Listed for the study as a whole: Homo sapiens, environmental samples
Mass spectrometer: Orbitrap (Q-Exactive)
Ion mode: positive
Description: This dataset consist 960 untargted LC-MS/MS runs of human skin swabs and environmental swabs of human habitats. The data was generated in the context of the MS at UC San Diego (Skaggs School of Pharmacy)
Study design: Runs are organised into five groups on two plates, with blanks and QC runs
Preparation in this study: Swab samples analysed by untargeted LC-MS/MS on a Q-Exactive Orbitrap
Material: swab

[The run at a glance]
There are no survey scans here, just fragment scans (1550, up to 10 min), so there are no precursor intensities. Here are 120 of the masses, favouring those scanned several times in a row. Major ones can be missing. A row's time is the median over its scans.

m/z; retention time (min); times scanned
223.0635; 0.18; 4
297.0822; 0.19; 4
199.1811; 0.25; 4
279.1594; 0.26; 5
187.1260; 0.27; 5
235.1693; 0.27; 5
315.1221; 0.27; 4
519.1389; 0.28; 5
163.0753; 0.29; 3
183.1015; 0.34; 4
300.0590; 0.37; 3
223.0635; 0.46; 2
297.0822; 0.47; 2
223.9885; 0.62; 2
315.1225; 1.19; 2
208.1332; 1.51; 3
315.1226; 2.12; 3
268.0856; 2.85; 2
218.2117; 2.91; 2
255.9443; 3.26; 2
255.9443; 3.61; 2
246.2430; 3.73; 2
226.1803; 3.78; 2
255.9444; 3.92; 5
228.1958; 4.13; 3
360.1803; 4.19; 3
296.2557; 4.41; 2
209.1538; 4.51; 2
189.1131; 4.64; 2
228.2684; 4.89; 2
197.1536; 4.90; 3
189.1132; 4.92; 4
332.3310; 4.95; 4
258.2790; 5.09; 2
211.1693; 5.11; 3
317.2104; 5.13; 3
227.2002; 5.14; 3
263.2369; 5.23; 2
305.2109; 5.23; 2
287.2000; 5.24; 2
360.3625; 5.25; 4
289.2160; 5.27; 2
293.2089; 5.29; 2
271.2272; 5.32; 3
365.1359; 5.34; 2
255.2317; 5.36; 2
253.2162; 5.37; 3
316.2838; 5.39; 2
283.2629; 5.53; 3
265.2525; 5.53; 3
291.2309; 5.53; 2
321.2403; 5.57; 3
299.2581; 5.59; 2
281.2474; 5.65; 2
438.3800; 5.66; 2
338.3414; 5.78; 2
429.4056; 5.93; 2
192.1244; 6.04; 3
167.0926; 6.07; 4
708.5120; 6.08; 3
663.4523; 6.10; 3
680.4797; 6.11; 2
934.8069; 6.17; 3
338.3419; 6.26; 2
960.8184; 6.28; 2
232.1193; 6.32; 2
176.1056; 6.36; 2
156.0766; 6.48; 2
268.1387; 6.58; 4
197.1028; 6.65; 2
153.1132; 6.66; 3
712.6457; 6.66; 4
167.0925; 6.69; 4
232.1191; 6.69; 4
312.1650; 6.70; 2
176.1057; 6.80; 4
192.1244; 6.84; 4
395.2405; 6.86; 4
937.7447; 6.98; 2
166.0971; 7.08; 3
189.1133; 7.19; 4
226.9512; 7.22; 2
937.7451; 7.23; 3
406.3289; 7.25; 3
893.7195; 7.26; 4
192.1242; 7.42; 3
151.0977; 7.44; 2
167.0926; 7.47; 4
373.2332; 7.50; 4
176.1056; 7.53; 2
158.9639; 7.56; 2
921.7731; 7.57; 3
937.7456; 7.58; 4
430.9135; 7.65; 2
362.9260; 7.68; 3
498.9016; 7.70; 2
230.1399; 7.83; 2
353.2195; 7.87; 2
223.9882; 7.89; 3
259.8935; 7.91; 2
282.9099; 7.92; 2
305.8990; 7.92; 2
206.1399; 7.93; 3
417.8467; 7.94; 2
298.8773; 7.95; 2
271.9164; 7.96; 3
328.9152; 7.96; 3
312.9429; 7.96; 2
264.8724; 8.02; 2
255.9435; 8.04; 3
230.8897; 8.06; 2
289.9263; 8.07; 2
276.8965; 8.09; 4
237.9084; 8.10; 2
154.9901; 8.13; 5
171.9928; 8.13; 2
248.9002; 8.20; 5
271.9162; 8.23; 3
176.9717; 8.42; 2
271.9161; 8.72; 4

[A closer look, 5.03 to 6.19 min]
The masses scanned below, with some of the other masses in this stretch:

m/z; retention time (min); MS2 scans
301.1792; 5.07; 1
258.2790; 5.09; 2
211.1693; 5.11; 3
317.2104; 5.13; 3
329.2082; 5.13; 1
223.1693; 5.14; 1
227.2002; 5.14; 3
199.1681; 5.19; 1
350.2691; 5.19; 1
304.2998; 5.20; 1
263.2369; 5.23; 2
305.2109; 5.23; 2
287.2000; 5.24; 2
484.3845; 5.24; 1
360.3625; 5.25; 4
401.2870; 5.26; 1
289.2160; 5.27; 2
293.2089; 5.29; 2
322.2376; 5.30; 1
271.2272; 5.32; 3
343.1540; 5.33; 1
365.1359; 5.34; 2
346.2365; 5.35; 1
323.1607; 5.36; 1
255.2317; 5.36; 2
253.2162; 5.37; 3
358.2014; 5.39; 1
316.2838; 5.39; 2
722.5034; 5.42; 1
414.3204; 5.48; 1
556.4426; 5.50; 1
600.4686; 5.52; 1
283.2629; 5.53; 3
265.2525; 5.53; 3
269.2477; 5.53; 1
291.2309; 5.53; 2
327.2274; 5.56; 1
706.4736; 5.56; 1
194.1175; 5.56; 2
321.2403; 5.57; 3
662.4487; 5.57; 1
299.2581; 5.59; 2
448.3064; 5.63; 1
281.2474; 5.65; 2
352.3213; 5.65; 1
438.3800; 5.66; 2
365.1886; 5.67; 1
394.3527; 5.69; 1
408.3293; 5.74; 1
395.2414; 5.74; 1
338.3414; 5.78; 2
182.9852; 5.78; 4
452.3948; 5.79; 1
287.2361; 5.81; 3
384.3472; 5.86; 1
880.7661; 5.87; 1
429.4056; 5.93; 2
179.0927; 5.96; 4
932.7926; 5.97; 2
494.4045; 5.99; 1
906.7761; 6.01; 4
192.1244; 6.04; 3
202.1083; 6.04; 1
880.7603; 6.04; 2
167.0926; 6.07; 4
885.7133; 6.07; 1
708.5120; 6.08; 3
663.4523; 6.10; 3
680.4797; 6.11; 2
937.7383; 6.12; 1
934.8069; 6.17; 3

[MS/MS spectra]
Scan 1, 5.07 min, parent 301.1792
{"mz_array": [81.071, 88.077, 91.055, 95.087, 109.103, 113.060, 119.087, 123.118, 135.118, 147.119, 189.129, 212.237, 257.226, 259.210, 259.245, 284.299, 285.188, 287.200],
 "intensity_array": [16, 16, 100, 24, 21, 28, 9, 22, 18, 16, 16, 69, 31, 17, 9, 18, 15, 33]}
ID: Tentative composition C19H25O3+. Some main peaks are unassigned, so the spectrum may be mixed.

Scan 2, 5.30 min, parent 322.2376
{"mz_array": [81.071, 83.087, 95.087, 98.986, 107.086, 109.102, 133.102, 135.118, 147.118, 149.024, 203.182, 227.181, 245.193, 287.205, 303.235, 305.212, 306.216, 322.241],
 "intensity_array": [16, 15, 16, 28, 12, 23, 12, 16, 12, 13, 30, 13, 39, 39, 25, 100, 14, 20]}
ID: Composition C19H32NO3+; not identified further. Another ion of the same compound would help confirm this. Estimated probability 0.94.
Peaks:
- m/z 81.071 C6H9+
- m/z 83.087 C6H11+
- m/z 95.087 C7H11+
- m/z 107.086 C8H11+
- m/z 109.102 C8H13+
- m/z 133.102 C10H13+
- m/z 135.118 C10H15+
- m/z 149.024 C8H5O3+
- m/z 305.212 C19H29O3+ (loss of NH3)
- m/z 322.241 C19H32NO3+ (precursor)

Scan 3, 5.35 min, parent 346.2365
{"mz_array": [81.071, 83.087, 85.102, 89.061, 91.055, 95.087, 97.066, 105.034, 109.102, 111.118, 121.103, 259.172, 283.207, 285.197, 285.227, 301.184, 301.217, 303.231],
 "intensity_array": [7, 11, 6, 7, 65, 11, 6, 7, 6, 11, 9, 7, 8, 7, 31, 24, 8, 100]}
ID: Neutral losses: HNCO to 303.231. Small ions: 111.118 C8H15+, 109.102 C8H13+, 91.055 C7H7+, 81.071 C6H9+.

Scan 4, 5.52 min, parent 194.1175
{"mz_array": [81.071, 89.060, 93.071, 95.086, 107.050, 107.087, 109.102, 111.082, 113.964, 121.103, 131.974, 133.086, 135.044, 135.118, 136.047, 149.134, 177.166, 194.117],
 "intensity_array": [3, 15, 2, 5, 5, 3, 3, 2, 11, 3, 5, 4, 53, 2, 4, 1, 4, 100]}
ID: Composition C11H16NO2+; not identified further. A better scan would help confirm this. Estimated probability 0.98.
Peaks:
- m/z 93.071 C7H9+
- m/z 95.086 C7H11+ (loss of C4H5NO2)
- m/z 107.050 C7H7O+ (loss of C4H9NO)
- m/z 107.087 C8H11+ (loss of C3H5NO2)
- m/z 109.102 C8H13+ (loss of C3H3NO2)
- m/z 111.082 C7H11O+ (loss of C4H5NO)
- m/z 135.044 C8H7O2+ (loss of C3H9N)
- m/z 194.117 C11H16NO2+ (precursor)
Ranked candidates for C11H16NO2 [M]+:
- (4-carboxyphenyl)methyl-trimethylazanium, C[N+](C)(C)Cc1ccc(C(=O)O)cc1: 8%
- C[N+](C)(C)CC(=O)c1ccc(O)cc1 (in silico): 4%
- none of these: 88%

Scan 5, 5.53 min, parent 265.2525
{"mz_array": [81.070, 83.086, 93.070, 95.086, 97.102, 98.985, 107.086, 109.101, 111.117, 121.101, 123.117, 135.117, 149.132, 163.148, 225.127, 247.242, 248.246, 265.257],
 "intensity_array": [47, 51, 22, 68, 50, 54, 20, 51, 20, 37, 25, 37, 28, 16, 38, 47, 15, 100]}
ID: Neutral losses: H2O to 247.242. Small ions: 163.148 C12H19+, 149.132 C11H17+, 135.117 C10H15+, 123.117 C9H15+, 121.101 C9H13+, 111.117 C8H15+, 109.101 C8H13+, 107.086 C8H11+, 97.102 C7H13+, 95.086 C7H11+, 93.070 C7H9+, 83.086 C6H11+, 81.070 C6H9+.

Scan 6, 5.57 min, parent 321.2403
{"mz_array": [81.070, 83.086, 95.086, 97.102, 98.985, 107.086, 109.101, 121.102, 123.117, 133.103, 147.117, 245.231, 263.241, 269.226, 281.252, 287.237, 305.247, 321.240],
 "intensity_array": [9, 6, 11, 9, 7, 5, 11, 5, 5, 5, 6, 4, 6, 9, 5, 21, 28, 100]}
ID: C18H34NaO3+; most likely C18H34O3 as [M+Na]+. No structure assigned.

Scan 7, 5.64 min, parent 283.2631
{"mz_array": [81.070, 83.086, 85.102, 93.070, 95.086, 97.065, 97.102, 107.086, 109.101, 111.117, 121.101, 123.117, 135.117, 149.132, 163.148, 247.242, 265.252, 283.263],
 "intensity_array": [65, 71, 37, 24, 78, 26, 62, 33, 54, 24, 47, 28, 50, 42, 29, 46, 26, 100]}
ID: C18H34O2, [M+H]+: FA 18:1 or an isomer (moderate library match). Belongs to fatty acid.
Peaks:
- m/z 81.070 C6H9+
- m/z 83.086 C6H11+
- m/z 85.102 C6H13+
- m/z 93.070 C7H9+
- m/z 95.086 C7H11+
- m/z 97.065 C6H9O+
- m/z 97.102 C7H13+
- m/z 107.086 C8H11+
- m/z 109.101 C8H13+
- m/z 111.117 C8H15+
- m/z 121.101 C9H13+
- m/z 123.117 C9H15+
- m/z 135.117 C10H15+
- m/z 149.132 C11H17+
- m/z 247.242 C18H31+ (loss of 2 H2O)
- m/z 265.252 C18H33O+ (loss of H2O)
- m/z 283.263 C18H35O2+ (precursor)

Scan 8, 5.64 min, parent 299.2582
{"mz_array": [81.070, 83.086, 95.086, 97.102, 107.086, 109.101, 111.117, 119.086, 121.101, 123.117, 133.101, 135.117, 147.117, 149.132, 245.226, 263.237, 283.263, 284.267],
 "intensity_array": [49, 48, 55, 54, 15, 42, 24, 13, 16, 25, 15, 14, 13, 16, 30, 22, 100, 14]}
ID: Comes out with scan 6, and the two masses fit one molecule, C18H34O3, as [M+Na]+ there and [M+H]+ here. That would make the ion C18H35O3+.
Peaks:
- m/z 81.070 C6H9+
- m/z 83.086 C6H11+
- m/z 95.086 C7H11+
- m/z 97.102 C7H13+
- m/z 107.086 C8H11+
- m/z 109.101 C8H13+
- m/z 111.117 C8H15+
- m/z 119.086 C9H11+
- m/z 121.101 C9H13+
- m/z 123.117 C9H15+
- m/z 133.101 C10H13+
- m/z 135.117 C10H15+
- m/z 147.117 C11H15+
- m/z 149.132 C11H17+
- m/z 245.226 C18H29+ (loss of 3 H2O)
- m/z 263.237 C18H31O+ (loss of 2 H2O)

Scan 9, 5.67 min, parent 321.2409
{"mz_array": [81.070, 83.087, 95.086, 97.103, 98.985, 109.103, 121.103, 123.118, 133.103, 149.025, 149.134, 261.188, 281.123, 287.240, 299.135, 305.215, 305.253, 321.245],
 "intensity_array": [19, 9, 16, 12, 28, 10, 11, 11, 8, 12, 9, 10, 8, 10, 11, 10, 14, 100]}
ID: Small ions: 95.086 C7H11+, 81.070 C6H9+.

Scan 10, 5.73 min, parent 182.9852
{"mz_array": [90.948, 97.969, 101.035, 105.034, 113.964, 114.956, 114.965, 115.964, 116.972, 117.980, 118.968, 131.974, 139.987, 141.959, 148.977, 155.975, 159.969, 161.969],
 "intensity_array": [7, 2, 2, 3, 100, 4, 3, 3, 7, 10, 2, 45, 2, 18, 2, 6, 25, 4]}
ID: Reads as inorganic or metal-containing ion. Estimated probability 0.80.

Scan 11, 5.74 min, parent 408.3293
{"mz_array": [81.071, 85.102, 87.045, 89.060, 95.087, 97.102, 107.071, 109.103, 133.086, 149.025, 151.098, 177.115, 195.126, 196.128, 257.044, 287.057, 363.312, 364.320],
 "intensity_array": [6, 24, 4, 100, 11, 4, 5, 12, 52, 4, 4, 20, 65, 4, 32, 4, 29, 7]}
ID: Composition C21H46NO6+; not identified further. Estimated probability 0.91.
Peaks:
- m/z 81.071 C6H9+
- m/z 85.102 C6H13+
- m/z 95.087 C7H11+
- m/z 97.102 C7H13+
- m/z 107.071 C4H11O3+
- m/z 195.126 C11H17NO2+•
- m/z 363.312 C20H43O5+ (loss of CH3NO)

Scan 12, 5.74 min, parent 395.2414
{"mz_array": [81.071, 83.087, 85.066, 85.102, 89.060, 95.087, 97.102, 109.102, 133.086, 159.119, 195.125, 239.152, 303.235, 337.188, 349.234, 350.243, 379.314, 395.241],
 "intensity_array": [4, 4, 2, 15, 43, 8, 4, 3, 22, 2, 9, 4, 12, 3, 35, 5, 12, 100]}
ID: Tentative composition C20H36NaO6+. A better scan would help confirm this. Estimated probability 0.71.
Peaks:
- m/z 81.071 C6H9+
- m/z 83.087 C6H11+
- m/z 85.066 C5H9O+
- m/z 85.102 C6H13+
- m/z 89.060 C4H9O2+
- m/z 97.102 C7H13+
- m/z 109.102 C8H13+
- m/z 133.086 C6H13O3+
- m/z 349.234 C19H34NaO4+ (loss of CH2O2)
- m/z 395.241 C20H36NaO6+ (precursor)

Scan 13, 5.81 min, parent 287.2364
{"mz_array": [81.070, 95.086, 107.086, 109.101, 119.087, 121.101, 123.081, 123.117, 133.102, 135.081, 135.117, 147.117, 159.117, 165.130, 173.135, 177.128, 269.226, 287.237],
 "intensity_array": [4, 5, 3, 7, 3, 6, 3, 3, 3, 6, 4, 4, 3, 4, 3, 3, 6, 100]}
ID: Composition C20H31O+; not identified further.

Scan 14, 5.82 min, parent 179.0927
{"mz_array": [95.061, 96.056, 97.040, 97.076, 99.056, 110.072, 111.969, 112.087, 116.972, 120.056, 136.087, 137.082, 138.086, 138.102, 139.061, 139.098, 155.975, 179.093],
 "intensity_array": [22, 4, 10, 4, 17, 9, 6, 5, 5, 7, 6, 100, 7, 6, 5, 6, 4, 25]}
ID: C8H11N4O+; most likely C8H10N4O as [M+H]+. No structure assigned. Estimated probability 0.83.
Peaks:
- m/z 95.061 C5H7N2+ (loss of C3H4N2O)
- m/z 97.040 C4H5N2O+ (loss of C4H6N2)
- m/z 97.076 C5H9N2+ (loss of C3H2N2O)
- m/z 99.056 C4H7N2O+ (loss of C4H4N2)
- m/z 110.072 C5H8N3+ (loss of C3H3NO)
- m/z 112.087 C5H10N3+ (loss of C3HNO)
- m/z 120.056 C6H6N3+ (loss of C2H5NO)
- m/z 136.087 C7H10N3+ (loss of HNCO)
- m/z 137.082 C6H9N4+ (loss of C2H2O)
- m/z 139.061 C5H7N4O+ (loss of C3H4)
- m/z 179.093 C8H11N4O+ (precursor)

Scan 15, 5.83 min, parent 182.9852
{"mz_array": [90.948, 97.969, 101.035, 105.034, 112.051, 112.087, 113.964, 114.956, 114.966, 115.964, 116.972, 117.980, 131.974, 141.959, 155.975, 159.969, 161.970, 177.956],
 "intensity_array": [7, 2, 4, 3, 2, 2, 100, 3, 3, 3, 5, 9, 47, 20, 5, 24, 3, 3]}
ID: Reads as inorganic or metal-containing ion. Estimated probability 0.80.

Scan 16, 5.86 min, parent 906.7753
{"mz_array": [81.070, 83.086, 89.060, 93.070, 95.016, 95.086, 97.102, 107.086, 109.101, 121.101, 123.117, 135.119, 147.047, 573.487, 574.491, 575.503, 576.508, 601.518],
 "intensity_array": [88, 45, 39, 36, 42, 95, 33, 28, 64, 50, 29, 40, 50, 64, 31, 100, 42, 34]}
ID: Tentative composition C55H104NO8+. Estimated probability 0.54.
Peaks:
- m/z 81.070 C6H9+
- m/z 83.086 C6H11+
- m/z 93.070 C7H9+
- m/z 95.086 C7H11+
- m/z 97.102 C7H13+
- m/z 107.086 C8H11+
- m/z 109.101 C8H13+
- m/z 121.101 C9H13+
- m/z 123.117 C9H15+
- m/z 573.487 C37H65O4+
- m/z 575.503 C37H67O4+
- m/z 601.518 C39H69O4+

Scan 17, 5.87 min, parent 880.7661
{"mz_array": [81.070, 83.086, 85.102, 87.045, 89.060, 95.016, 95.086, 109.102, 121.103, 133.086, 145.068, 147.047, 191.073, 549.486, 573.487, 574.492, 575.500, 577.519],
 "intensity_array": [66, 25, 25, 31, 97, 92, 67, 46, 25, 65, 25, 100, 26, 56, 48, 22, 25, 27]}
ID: Small ions: 109.102 C8H13+, 95.086 C7H11+, 89.060 C4H9O2+, 85.102 C6H13+, 83.086 C6H11+, 81.070 C6H9+.

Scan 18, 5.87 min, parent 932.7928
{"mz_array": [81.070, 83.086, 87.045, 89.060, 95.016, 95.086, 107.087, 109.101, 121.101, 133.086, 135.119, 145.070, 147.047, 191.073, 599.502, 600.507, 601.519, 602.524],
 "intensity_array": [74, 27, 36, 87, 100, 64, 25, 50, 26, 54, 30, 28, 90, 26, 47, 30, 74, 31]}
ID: Small ions: 121.101 C9H13+, 109.101 C8H13+, 95.086 C7H11+, 89.060 C4H9O2+, 83.086 C6H11+, 81.070 C6H9+.

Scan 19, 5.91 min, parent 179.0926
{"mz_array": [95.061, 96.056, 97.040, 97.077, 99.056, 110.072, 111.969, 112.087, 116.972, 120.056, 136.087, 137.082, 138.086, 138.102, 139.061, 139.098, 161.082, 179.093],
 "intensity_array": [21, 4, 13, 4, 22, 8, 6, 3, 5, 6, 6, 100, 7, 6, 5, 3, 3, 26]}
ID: C8H11N4O+; most likely C8H10N4O as [M+H]+. No structure assigned. Estimated probability 0.82.
Peaks:
- m/z 95.061 C5H7N2+ (loss of C3H4N2O)
- m/z 96.056 C4H6N3+ (loss of C4H5NO)
- m/z 97.040 C4H5N2O+ (loss of C4H6N2)
- m/z 99.056 C4H7N2O+ (loss of C4H4N2)
- m/z 110.072 C5H8N3+ (loss of C3H3NO)
- m/z 120.056 C6H6N3+ (loss of C2H5NO)
- m/z 136.087 C7H10N3+ (loss of HNCO)
- m/z 137.082 C6H9N4+ (loss of C2H2O)
- m/z 139.061 C5H7N4O+ (loss of C3H4)
- m/z 179.093 C8H11N4O+ (precursor)

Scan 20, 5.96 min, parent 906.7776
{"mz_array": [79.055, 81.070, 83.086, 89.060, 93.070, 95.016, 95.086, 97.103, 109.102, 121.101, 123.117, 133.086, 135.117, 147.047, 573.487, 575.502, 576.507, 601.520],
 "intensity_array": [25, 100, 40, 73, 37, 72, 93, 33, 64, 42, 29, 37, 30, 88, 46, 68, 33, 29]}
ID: Tentative composition C55H104NO8+. Estimated probability 0.54.
Peaks:
- m/z 79.055 C6H7+
- m/z 81.070 C6H9+
- m/z 83.086 C6H11+
- m/z 93.070 C7H9+
- m/z 95.086 C7H11+
- m/z 109.102 C8H13+
- m/z 121.101 C9H13+
- m/z 123.117 C9H15+
- m/z 135.117 C10H15+
- m/z 573.487 C37H65O4+
- m/z 575.502 C37H67O4+
- m/z 601.520 C39H69O4+

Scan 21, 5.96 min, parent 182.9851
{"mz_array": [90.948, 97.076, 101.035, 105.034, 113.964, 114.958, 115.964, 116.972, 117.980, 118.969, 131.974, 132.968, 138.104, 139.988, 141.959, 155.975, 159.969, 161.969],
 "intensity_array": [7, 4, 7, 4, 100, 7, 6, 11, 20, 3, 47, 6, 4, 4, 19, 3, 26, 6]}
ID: Reads as inorganic or metal-containing ion. Estimated probability 0.80.

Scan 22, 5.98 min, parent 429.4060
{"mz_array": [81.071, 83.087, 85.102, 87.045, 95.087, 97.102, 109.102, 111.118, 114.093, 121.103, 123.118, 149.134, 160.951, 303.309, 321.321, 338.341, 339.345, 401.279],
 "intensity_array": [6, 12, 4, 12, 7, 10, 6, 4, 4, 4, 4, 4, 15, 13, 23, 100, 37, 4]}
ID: Small ions: 109.102 C8H13+, 97.102 C7H13+, 87.045 C4H7O2+.

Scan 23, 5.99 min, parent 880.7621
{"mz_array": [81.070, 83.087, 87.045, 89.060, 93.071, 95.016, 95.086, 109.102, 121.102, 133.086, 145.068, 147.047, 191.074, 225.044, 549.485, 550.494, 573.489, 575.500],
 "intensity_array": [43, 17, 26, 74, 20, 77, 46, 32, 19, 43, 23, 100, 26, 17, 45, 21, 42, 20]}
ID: Tentative composition C53H102NO8+. A better scan would help confirm this.

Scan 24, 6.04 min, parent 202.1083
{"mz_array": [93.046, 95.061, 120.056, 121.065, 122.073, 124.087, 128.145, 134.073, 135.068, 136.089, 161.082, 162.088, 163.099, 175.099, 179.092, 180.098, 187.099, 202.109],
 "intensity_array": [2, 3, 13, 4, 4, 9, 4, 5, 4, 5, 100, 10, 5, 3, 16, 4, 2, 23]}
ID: Composition C10H12N5+; not identified further. A better scan would help confirm this. Estimated probability 0.96.
Peaks:
- m/z 120.056 C6H6N3+ (loss of C4H6N2)
- m/z 124.087 C6H10N3+ (loss of C4H2N2)
- m/z 161.082 C8H9N4+ (loss of C2H3N)
- m/z 202.109 C10H12N5+ (precursor)

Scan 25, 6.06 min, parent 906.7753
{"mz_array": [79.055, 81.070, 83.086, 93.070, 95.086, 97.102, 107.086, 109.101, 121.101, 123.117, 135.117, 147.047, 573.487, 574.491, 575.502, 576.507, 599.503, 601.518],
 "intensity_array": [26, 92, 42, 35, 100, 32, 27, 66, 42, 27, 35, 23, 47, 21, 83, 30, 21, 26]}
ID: Tentative composition C55H104NO8+. Estimated probability 0.54.
Peaks:
- m/z 79.055 C6H7+
- m/z 81.070 C6H9+
- m/z 83.086 C6H11+
- m/z 93.070 C7H9+
- m/z 95.086 C7H11+
- m/z 97.102 C7H13+
- m/z 107.086 C8H11+
- m/z 109.101 C8H13+
- m/z 121.101 C9H13+
- m/z 123.117 C9H15+
- m/z 135.117 C10H15+
- m/z 573.487 C37H65O4+
- m/z 575.502 C37H67O4+
- m/z 601.518 C39H69O4+

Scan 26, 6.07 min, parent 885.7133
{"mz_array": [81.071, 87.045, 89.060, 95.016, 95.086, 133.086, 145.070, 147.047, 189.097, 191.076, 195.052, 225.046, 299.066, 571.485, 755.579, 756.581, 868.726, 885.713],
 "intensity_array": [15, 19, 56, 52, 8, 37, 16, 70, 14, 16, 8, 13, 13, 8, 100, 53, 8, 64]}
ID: Tentative composition C53H98NaO8+. Another ion of the same compound would help confirm this.

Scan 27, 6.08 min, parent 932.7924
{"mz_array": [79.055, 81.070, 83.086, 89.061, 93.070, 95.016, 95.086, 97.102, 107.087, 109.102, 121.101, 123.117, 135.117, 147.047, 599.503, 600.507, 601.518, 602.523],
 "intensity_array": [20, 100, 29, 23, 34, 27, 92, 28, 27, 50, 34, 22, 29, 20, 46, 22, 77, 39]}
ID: Tentative composition C57H106NO8+. Estimated probability 0.56.
Peaks:
- m/z 79.055 C6H7+
- m/z 81.070 C6H9+
- m/z 83.086 C6H11+
- m/z 93.070 C7H9+
- m/z 95.086 C7H11+
- m/z 97.102 C7H13+
- m/z 109.102 C8H13+
- m/z 121.101 C9H13+
- m/z 123.117 C9H15+
- m/z 135.117 C10H15+
- m/z 599.503 C39H67O4+
- m/z 601.518 C39H69O4+

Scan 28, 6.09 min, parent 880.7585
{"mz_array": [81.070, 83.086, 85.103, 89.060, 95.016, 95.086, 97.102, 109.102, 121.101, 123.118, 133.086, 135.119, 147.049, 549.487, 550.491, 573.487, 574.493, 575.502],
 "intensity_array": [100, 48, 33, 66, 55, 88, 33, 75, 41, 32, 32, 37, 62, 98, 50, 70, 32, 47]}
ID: C53H102NO8+; most likely C53H98O8 as [M+NH4]+. No structure assigned. Estimated probability 0.84.
Peaks:
- m/z 81.070 C6H9+
- m/z 83.086 C6H11+
- m/z 95.086 C7H11+
- m/z 97.102 C7H13+
- m/z 109.102 C8H13+
- m/z 121.101 C9H13+
- m/z 549.487 C35H65O4+

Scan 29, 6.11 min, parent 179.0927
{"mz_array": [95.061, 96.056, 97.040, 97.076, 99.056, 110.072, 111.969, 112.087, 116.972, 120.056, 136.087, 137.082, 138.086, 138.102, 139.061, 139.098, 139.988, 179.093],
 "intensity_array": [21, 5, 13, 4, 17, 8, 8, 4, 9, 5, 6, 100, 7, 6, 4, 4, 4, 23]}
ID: C8H11N4O+; most likely C8H10N4O as [M+H]+. No structure assigned. Estimated probability 0.83.
Peaks:
- m/z 95.061 C5H7N2+ (loss of C3H4N2O)
- m/z 96.056 C4H6N3+ (loss of C4H5NO)
- m/z 97.040 C4H5N2O+ (loss of C4H6N2)
- m/z 97.076 C5H9N2+ (loss of C3H2N2O)
- m/z 99.056 C4H7N2O+ (loss of C4H4N2)
- m/z 110.072 C5H8N3+ (loss of C3H3NO)
- m/z 120.056 C6H6N3+ (loss of C2H5NO)
- m/z 136.087 C7H10N3+ (loss of HNCO)
- m/z 137.082 C6H9N4+ (loss of C2H2O)
- m/z 179.093 C8H11N4O+ (precursor)

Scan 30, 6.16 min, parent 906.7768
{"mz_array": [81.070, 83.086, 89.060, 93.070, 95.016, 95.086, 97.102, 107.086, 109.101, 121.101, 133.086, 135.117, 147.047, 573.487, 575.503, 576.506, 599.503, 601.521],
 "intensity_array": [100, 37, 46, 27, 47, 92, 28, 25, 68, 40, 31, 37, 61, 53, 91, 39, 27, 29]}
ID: Tentative composition C55H104NO8+. Estimated probability 0.54.
Peaks:
- m/z 81.070 C6H9+
- m/z 83.086 C6H11+
- m/z 93.070 C7H9+
- m/z 95.086 C7H11+
- m/z 97.102 C7H13+
- m/z 107.086 C8H11+
- m/z 109.101 C8H13+
- m/z 121.101 C9H13+
- m/z 135.117 C10H15+
- m/z 573.487 C37H65O4+
- m/z 575.503 C37H67O4+
- m/z 601.521 C39H69O4+

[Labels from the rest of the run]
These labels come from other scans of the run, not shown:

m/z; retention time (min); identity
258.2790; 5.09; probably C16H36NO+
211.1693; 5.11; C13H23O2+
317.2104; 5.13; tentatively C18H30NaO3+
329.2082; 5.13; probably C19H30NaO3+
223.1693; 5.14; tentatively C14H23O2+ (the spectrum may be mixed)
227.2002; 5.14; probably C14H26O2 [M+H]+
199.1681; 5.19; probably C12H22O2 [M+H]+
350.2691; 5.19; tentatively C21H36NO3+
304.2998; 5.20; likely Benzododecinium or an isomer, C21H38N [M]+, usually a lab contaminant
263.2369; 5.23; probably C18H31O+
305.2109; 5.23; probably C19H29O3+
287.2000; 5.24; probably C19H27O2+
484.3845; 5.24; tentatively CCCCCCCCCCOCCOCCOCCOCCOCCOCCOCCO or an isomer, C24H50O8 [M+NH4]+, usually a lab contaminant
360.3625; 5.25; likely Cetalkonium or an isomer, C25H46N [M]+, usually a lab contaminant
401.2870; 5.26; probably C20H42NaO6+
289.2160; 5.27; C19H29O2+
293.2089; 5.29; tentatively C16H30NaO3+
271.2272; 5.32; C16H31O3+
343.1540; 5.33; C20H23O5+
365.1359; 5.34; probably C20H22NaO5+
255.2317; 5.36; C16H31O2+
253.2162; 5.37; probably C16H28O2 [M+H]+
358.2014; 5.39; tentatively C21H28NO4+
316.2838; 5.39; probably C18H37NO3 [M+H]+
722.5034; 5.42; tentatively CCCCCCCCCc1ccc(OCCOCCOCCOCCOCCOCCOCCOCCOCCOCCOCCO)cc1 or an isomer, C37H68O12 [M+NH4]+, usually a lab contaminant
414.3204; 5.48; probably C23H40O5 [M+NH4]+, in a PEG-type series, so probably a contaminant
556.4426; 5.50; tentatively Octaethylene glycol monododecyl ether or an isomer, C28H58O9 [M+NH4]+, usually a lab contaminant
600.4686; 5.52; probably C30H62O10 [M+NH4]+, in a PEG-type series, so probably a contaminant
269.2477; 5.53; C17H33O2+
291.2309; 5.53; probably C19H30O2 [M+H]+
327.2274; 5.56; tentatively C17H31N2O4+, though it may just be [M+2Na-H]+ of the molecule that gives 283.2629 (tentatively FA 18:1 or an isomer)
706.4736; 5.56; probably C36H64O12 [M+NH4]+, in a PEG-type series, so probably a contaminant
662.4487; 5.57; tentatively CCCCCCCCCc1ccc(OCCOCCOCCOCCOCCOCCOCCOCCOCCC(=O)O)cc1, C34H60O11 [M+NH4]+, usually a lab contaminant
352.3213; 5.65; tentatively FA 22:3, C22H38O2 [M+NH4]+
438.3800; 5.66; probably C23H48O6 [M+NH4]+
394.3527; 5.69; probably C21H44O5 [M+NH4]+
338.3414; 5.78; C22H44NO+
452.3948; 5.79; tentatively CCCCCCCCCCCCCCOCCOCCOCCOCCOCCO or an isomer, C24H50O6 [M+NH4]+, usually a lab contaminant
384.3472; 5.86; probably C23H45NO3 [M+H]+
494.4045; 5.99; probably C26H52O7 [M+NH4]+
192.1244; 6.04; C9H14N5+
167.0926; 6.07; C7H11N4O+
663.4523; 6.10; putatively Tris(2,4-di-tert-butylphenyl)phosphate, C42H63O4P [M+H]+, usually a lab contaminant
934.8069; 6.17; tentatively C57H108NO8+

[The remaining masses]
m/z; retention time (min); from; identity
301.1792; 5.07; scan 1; tentatively C19H25O3+ (the spectrum may be mixed)
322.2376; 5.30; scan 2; probably C19H32NO3+
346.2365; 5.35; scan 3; unknown
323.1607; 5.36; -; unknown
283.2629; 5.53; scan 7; tentatively FA 18:1 or an isomer, C18H34O2 [M+H]+
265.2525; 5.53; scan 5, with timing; probably [M+H-H2O]+ of the molecule that gives 283.2629 (tentatively FA 18:1 or an isomer)
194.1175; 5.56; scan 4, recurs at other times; probably C11H16NO2+ (perhaps background, or a peak's tail)
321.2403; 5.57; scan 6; probably C18H34O3 [M+Na]+
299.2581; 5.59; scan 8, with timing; probably [M+H]+ of the molecule that gives 321.2403 (C18H34O3)
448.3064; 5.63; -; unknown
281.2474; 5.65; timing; probably [M+H-H2O]+ of the molecule that gives 321.2403 (C18H34O3)
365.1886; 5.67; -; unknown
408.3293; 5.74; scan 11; C21H46NO6+
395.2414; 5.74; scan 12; tentatively C20H36NaO6+
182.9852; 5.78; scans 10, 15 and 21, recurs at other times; probably an inorganic or metal-containing ion (perhaps background, or a peak's tail)
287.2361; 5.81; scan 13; probably C20H31O+
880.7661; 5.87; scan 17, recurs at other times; unknown (perhaps background, or a peak's tail)
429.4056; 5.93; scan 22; unknown
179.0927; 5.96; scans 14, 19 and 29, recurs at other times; probably C8H10N4O [M+H]+ (perhaps background, or a peak's tail)
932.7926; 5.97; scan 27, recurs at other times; tentatively C57H106NO8+ (perhaps background, or a peak's tail)
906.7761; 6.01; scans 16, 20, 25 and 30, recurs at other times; tentatively C55H104NO8+ (perhaps background, or a peak's tail)
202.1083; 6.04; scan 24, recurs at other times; probably C10H12N5+ (perhaps background, or a peak's tail)
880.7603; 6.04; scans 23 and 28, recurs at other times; probably C53H98O8 [M+NH4]+ (perhaps background, or a peak's tail)
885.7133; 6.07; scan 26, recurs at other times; tentatively C53H98NaO8+ (perhaps background, or a peak's tail)
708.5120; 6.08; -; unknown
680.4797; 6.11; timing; probably [M+NH4]+ of the molecule that gives 663.4523 (putatively Tris(2,4-di-tert-butylphenyl)phosphate), usually a lab contaminant
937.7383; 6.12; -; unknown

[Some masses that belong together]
- At 5.53 min, 2 masses probably come from one molecule, tentatively FA 18:1 or an isomer (C18H34O2): 283.2629 [M+H]+ and 265.2525 [M+H-H2O]+.
- At 5.57 min, 3 masses probably come from one molecule, C18H34O3: 321.2403 [M+Na]+, 299.2581 [M+H]+ and 281.2474 [M+H-H2O]+.
- At 6.10 min, 2 masses probably come from one molecule, putatively Tris(2,4-di-tert-butylphenyl)phosphate (C42H63O4P), usually a lab contaminant: 663.4523 [M+H]+ and 680.4797 [M+NH4]+.